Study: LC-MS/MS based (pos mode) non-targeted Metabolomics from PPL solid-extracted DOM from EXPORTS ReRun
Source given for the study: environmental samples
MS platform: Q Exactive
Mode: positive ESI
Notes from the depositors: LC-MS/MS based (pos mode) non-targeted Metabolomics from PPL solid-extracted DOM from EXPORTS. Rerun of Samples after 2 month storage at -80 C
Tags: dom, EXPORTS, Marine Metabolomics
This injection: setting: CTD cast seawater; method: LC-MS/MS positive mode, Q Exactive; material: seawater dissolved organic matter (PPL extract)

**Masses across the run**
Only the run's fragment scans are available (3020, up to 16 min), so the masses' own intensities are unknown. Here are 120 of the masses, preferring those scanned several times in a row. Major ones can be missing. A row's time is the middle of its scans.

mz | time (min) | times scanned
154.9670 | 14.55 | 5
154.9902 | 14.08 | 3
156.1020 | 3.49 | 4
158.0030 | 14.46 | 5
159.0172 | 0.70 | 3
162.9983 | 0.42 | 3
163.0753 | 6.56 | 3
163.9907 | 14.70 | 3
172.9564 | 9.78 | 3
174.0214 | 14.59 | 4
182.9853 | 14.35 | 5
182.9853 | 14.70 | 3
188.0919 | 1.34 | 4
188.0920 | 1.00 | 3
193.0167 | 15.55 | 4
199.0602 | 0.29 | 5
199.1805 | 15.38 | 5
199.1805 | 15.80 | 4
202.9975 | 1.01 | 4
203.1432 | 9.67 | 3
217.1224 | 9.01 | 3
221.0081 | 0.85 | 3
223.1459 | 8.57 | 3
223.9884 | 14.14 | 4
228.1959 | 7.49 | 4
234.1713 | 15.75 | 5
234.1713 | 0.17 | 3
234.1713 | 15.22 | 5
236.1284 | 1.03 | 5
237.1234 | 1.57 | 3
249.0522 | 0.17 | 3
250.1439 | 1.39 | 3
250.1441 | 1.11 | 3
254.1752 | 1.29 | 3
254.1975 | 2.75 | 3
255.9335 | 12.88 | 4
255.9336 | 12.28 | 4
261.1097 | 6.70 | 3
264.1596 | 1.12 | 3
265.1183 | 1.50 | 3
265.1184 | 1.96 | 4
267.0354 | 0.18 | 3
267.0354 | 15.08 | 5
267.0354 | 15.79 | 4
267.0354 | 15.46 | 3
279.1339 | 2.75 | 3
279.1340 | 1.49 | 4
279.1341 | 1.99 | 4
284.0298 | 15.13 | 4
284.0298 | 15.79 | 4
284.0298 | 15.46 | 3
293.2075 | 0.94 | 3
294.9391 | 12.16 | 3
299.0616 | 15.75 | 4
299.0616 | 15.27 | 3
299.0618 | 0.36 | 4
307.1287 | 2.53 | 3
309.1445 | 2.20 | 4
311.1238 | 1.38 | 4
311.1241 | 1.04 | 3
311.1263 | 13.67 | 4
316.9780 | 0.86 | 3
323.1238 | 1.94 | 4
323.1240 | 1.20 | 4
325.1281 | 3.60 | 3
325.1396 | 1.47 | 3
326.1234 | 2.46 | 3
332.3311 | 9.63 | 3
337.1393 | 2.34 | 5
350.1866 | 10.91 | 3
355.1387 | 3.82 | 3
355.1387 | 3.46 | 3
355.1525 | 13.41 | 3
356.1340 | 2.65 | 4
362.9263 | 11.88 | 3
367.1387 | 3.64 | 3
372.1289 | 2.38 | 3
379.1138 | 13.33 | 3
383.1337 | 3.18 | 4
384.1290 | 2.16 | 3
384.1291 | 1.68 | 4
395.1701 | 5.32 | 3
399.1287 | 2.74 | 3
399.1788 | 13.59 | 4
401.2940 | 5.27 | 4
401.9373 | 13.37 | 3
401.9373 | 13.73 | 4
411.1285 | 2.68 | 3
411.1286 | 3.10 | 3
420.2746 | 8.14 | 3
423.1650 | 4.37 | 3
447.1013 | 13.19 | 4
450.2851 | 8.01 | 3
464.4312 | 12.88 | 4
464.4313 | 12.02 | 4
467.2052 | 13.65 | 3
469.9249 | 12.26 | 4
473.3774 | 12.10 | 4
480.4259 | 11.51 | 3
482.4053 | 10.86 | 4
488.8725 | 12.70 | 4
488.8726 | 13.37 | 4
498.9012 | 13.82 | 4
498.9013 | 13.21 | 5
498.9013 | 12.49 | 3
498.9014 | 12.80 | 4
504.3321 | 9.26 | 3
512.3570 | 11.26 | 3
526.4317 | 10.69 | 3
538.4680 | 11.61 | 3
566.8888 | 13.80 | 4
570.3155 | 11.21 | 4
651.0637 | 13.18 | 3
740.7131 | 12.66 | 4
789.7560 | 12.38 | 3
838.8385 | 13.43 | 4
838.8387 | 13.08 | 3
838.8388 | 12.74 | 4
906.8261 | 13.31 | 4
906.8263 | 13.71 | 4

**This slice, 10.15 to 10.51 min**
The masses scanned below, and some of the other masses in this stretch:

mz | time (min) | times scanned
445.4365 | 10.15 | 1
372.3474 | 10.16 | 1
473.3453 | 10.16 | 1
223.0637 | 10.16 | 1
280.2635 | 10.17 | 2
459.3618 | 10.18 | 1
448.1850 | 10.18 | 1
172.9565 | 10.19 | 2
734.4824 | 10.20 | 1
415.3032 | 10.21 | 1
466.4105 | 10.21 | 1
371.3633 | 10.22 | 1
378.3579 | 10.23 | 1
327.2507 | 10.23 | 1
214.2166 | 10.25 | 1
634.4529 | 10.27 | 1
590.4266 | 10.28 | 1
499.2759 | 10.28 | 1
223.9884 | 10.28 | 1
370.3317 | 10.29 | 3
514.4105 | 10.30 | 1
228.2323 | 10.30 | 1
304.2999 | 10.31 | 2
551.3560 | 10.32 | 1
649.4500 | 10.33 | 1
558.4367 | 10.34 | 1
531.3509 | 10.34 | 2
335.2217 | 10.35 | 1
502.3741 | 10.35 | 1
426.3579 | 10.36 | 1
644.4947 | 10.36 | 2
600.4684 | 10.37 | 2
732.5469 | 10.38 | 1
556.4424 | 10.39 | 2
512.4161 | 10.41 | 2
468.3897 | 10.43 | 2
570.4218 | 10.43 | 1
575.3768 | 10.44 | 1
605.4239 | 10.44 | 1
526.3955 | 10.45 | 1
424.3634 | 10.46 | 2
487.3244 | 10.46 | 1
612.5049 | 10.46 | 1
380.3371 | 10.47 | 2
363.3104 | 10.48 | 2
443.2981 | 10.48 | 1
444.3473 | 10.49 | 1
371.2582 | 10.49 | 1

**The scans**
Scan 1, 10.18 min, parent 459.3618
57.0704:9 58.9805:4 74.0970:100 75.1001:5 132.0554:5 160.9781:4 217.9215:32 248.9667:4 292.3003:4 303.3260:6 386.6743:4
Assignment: Fragments with one fitting formula: 74.0970 C4H12N+, 57.0704 C4H9+. Formula: undetermined. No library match.

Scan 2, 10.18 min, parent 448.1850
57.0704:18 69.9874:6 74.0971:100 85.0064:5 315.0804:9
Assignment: Fragments with one fitting formula: 74.0971 C4H12N+, 57.0704 C4H9+. Ranked ion formulas (unconfirmed): C16H34NO11S+ 0.27. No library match.

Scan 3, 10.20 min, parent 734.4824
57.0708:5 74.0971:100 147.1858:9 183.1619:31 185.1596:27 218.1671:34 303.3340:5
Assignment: Fragments with one fitting formula: 74.0971 C4H12N+. Ranked ion formulas (unconfirmed): C34H73NO13P+ 0.09. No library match.

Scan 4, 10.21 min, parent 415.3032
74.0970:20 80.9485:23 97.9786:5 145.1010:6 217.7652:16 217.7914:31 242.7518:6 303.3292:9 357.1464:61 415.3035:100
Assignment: Composition C21H44NaO6+; not identified further. This ion alone may not settle the call. Much of the strong signal is not assigned to this ion.

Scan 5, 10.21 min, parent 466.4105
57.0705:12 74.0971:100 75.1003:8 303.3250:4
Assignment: Ion formula probably C25H56NO6+. This scan alone may not settle the call.
Peak formulas, by exact mass:
- 57.0705 C4H9+

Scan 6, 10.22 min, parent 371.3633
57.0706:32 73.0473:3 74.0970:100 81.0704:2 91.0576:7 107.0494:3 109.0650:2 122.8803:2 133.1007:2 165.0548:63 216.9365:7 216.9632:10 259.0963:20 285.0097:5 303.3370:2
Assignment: Ion formula probably C22H47N2O2+.
Peak formulas, by exact mass:
- 57.0706 C4H9+
- 74.0970 C4H12N+

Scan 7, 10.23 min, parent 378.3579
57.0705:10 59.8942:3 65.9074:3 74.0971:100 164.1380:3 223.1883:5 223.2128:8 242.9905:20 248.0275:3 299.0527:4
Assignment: Fragments with one fitting formula: 74.0971 C4H12N+, 57.0705 C4H9+. Formula: undetermined. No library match.

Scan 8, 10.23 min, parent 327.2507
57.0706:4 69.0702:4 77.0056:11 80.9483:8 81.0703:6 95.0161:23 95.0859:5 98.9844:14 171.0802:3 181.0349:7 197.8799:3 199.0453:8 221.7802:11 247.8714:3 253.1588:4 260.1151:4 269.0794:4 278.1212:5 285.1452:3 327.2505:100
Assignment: Composition C17H36NaO4+; not identified further. This ion alone may not settle the call.

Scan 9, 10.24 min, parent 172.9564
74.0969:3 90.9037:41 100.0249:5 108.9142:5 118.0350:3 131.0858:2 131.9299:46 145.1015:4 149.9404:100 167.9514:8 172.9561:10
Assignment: Likely inorganic or metal-containing ion.

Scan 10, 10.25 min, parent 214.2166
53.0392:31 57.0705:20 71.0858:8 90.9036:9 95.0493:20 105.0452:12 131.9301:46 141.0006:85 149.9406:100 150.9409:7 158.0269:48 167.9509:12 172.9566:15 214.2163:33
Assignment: Ion formula probably C13H28NO+.

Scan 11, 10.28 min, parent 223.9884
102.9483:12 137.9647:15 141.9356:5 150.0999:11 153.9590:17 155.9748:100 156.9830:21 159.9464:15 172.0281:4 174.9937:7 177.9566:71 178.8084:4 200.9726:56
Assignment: Likely inorganic or metal-containing ion.

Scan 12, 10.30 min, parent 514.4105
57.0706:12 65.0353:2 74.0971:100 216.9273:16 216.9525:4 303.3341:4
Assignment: Fragments with one fitting formula: 74.0971 C4H12N+. Ranked ion formulas (unconfirmed): C29H56NO6+ 0.43. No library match.

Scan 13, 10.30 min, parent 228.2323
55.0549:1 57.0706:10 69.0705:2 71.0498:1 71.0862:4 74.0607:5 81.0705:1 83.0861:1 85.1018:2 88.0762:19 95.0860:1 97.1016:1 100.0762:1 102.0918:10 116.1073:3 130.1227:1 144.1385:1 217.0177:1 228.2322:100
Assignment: [M+H]+ of C14H29NO: Tetradecanamide, CCCCCCCCCCCCCC(N)=O, or an isomer much like it. Class: Fatty Acyls.
Peak formulas, by exact mass:
- 55.0549 C4H7+ (loss of C10H23NO)
- 57.0706 C4H9+ (loss of C10H21NO)
- 69.0705 C5H9+ (loss of C9H21NO)
- 71.0498 C4H7O+ (loss of C10H23N)
- 71.0862 C5H11+ (loss of C9H19NO)
- 74.0607 C3H8NO+ (loss of C11H22)
- 83.0861 C6H11+ (loss of C8H19NO)
- 85.1018 C6H13+ (loss of C8H17NO)
- 88.0762 C4H10NO+ (loss of C10H20)
- 95.0860 C7H11+
- 97.1016 C7H13+ (loss of C7H17NO)
- 100.0762 C5H10NO+ (loss of C9H20)
- 102.0918 C5H12NO+ (loss of C9H18)
- 116.1073 C6H14NO+ (loss of C8H16)
- 130.1227 C7H16NO+ (loss of C7H14)
- 228.2322 C14H30NO+ precursor

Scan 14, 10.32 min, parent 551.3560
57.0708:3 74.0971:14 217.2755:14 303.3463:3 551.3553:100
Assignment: Ion formula probably C29H52NaO8+. This ion alone may not settle the call.

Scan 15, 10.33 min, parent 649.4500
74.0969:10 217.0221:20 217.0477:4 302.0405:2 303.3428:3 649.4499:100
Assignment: Composition C32H66NaO11+; not identified further. This ion alone may not settle the call.

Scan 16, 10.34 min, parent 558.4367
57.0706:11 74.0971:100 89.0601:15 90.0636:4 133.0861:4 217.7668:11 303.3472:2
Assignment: Ranked ion formulas (unconfirmed): C31H60NO7+ 0.54. Assuming C31H60NO7+: assigned product ions: 74.0971 C4H12N+, 57.0706 C4H9+. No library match.

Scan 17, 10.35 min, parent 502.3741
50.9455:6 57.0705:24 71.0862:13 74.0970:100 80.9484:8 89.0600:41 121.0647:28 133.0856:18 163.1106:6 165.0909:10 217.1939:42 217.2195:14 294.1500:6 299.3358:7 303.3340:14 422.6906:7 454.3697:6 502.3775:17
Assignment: Ion formula probably C27H52NO7+.
Peak formulas, by exact mass:
- 57.0705 C4H9+
- 71.0862 C5H11+
- 121.0647 C8H9O+
- 165.0909 C10H13O2+
- 502.3775 C27H52NO7+ precursor

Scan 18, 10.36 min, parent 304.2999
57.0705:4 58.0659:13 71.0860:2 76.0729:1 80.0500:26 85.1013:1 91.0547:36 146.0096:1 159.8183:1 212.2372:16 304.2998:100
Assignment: Likely Benzododecinium, CCCCCCCCCCCC[N+](C)(C)Cc1ccccc1 or a close isomer (C21H38N, [M]+).
Peak formulas, by exact mass:
- 57.0705 C4H9+
- 58.0659 C3H8N+
- 71.0860 C5H11+
- 80.0500 C5H6N+
- 91.0547 C7H7+
- 212.2372 C14H30N+ (loss of C7H8)
- 304.2998 C21H38N+ precursor

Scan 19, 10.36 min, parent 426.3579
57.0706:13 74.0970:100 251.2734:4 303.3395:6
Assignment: Ion formula probably C25H48NO4+.
Peak formulas, by exact mass:
- 57.0706 C4H9+
- 74.0970 C4H12N+

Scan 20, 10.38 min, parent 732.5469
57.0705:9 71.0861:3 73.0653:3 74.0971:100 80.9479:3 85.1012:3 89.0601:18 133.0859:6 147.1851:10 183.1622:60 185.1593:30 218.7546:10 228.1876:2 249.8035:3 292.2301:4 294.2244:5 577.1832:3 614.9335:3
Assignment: Ion formula probably C36H78NO13+.
Peak formulas, by exact mass:
- 57.0705 C4H9+
- 89.0601 C4H9O2+
- 133.0859 C6H13O3+

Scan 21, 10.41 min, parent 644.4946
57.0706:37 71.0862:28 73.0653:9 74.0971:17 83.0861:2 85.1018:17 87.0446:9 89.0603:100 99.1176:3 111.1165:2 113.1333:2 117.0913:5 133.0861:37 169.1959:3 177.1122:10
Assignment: [M+NH4]+ of C32H66O11; a weak lead is CCCCCCCCCCCCOCCOCCOCCOCCOCCOCCOCCOCCOCCOCCO or something close to it. Class: Organooxygen compounds.
Peak formulas, by exact mass:
- 57.0706 C4H9+
- 71.0862 C5H11+
- 73.0653 C4H9O+
- 85.1018 C6H13+
- 87.0446 C4H7O2+
- 89.0603 C4H9O2+
- 117.0913 C6H13O2+
- 133.0861 C6H13O3+
- 177.1122 C8H17O4+

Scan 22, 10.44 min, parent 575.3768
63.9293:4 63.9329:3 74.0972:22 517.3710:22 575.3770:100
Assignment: Composition C28H56NaO10+; not identified further. This ion alone may not settle the call.

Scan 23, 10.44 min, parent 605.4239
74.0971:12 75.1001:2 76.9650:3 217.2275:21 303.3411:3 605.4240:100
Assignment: Composition C30H62NaO10+; not identified further. This ion alone may not settle the call.

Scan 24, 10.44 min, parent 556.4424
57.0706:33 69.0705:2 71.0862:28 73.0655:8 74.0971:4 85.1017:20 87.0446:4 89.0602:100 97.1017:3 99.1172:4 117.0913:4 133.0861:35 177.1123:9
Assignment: Likely Octaethylene glycol monododecyl ether, CCCCCCCCCCCCOCCOCCOCCOCCOCCOCCOCCOCCO or a close isomer (C28H58O9, [M+NH4]+). Class: Organooxygen compounds.
Peak formulas, by exact mass:
- 57.0706 C4H9+
- 71.0862 C5H11+
- 73.0655 C4H9O+
- 85.1017 C6H13+
- 87.0446 C4H7O2+
- 89.0602 C4H9O2+
- 133.0861 C6H13O3+
- 177.1123 C8H17O4+

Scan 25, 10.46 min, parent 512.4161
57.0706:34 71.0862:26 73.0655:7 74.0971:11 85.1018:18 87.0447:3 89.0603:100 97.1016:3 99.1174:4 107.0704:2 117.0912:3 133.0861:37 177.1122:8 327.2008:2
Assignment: [M+NH4]+ of C26H54O8; a weak lead is Dodecylheptaglycol, CCCCCCCCCCCCOCCOCCOCCOCCOCCOCCOCCO or something close to it. Class: Organooxygen compounds.
Peak formulas, by exact mass:
- 57.0706 C4H9+
- 71.0862 C5H11+
- 73.0655 C4H9O+
- 85.1018 C6H13+
- 89.0603 C4H9O2+
- 133.0861 C6H13O3+
- 177.1122 C8H17O4+

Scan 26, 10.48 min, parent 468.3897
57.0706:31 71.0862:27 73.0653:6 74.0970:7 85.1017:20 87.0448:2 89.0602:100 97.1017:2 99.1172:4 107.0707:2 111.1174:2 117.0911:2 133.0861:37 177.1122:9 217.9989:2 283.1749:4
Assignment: [M+NH4]+ of C24H50O7; a weak lead is Hexaethylene glycol monododecyl ether, CCCCCCCCCCCCOCCOCCOCCOCCOCCOCCO or something close to it. Class: Organooxygen compounds.
Peak formulas, by exact mass:
- 57.0706 C4H9+
- 71.0862 C5H11+
- 73.0653 C4H9O+
- 85.1017 C6H13+

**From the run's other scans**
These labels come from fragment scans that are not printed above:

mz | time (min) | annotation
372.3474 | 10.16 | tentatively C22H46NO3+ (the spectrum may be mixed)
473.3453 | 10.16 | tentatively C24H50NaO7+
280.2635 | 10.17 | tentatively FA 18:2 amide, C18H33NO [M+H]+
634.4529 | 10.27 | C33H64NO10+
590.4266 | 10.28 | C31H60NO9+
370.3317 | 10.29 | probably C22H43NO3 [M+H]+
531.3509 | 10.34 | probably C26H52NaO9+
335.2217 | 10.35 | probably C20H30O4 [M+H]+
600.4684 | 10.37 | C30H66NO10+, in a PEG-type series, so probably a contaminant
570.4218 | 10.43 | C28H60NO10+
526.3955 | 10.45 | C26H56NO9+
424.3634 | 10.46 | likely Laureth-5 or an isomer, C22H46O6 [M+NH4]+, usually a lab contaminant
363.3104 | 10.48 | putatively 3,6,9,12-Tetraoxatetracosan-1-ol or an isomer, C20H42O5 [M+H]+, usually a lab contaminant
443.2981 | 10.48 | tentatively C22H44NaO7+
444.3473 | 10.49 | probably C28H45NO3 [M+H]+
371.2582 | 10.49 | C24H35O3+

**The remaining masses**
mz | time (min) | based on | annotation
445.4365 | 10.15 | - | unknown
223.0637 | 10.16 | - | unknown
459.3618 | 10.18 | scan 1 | unknown
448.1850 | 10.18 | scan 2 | unknown
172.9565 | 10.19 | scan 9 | probably an inorganic or metal-containing ion
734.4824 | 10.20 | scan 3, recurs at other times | unknown (perhaps background, or a peak's tail)
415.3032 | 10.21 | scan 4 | probably C21H44NaO6+ (the spectrum may be mixed)
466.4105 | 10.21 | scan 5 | tentatively C25H56NO6+
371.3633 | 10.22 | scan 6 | tentatively C22H47N2O2+
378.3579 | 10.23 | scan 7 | unknown
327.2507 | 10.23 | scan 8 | probably C17H36NaO4+
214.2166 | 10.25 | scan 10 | tentatively C13H28NO+
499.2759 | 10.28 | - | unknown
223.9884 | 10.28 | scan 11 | probably an inorganic or metal-containing ion
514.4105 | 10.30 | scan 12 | unknown
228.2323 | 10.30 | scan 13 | Tetradecanamide or an isomer, C14H29NO [M+H]+, usually a lab contaminant
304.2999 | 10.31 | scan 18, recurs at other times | likely Benzododecinium or an isomer, C21H38N [M]+, usually a lab contaminant (perhaps background, or a peak's tail)
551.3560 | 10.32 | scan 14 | tentatively C29H52NaO8+
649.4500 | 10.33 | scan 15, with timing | probably [M+Na]+ of the molecule that gives 644.4947 (tentatively CCCCCCCCCCCCOCCOCCOCCOCCOCCOCCOCCOCCOCCOCCO or an isomer), usually a lab contaminant
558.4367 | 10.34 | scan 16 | unknown
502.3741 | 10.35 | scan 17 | tentatively C27H52NO7+
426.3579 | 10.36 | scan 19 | tentatively C25H48NO4+
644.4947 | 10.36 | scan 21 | tentatively CCCCCCCCCCCCOCCOCCOCCOCCOCCOCCOCCOCCOCCOCCO or an isomer, C32H66O11 [M+NH4]+, usually a lab contaminant
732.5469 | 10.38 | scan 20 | tentatively C36H78NO13+
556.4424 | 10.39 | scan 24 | likely Octaethylene glycol monododecyl ether or an isomer, C28H58O9 [M+NH4]+, usually a lab contaminant
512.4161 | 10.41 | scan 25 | tentatively Dodecylheptaglycol or an isomer, C26H54O8 [M+NH4]+, usually a lab contaminant
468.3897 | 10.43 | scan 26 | tentatively Hexaethylene glycol monododecyl ether or an isomer, C24H50O7 [M+NH4]+, usually a lab contaminant
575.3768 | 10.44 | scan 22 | probably C28H56NaO10+
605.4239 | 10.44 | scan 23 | probably C30H62NaO10+
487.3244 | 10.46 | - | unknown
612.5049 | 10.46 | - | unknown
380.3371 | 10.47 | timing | probably [M+NH4]+ of the molecule that gives 363.3104 (putatively 3,6,9,12-Tetraoxatetracosan-1-ol or an isomer), usually a lab contaminant

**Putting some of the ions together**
- At 10.36 min, 2 masses probably come from one molecule, tentatively CCCCCCCCCCCCOCCOCCOCCOCCOCCOCCOCCOCCOCCOCCO or an isomer (C32H66O11), usually a lab contaminant: 644.4947 [M+NH4]+ and 649.4500 [M+Na]+.
- At 10.48 min, 2 masses probably come from one molecule, putatively 3,6,9,12-Tetraoxatetracosan-1-ol or an isomer (C20H42O5), usually a lab contaminant: 363.3104 [M+H]+ and 380.3371 [M+NH4]+.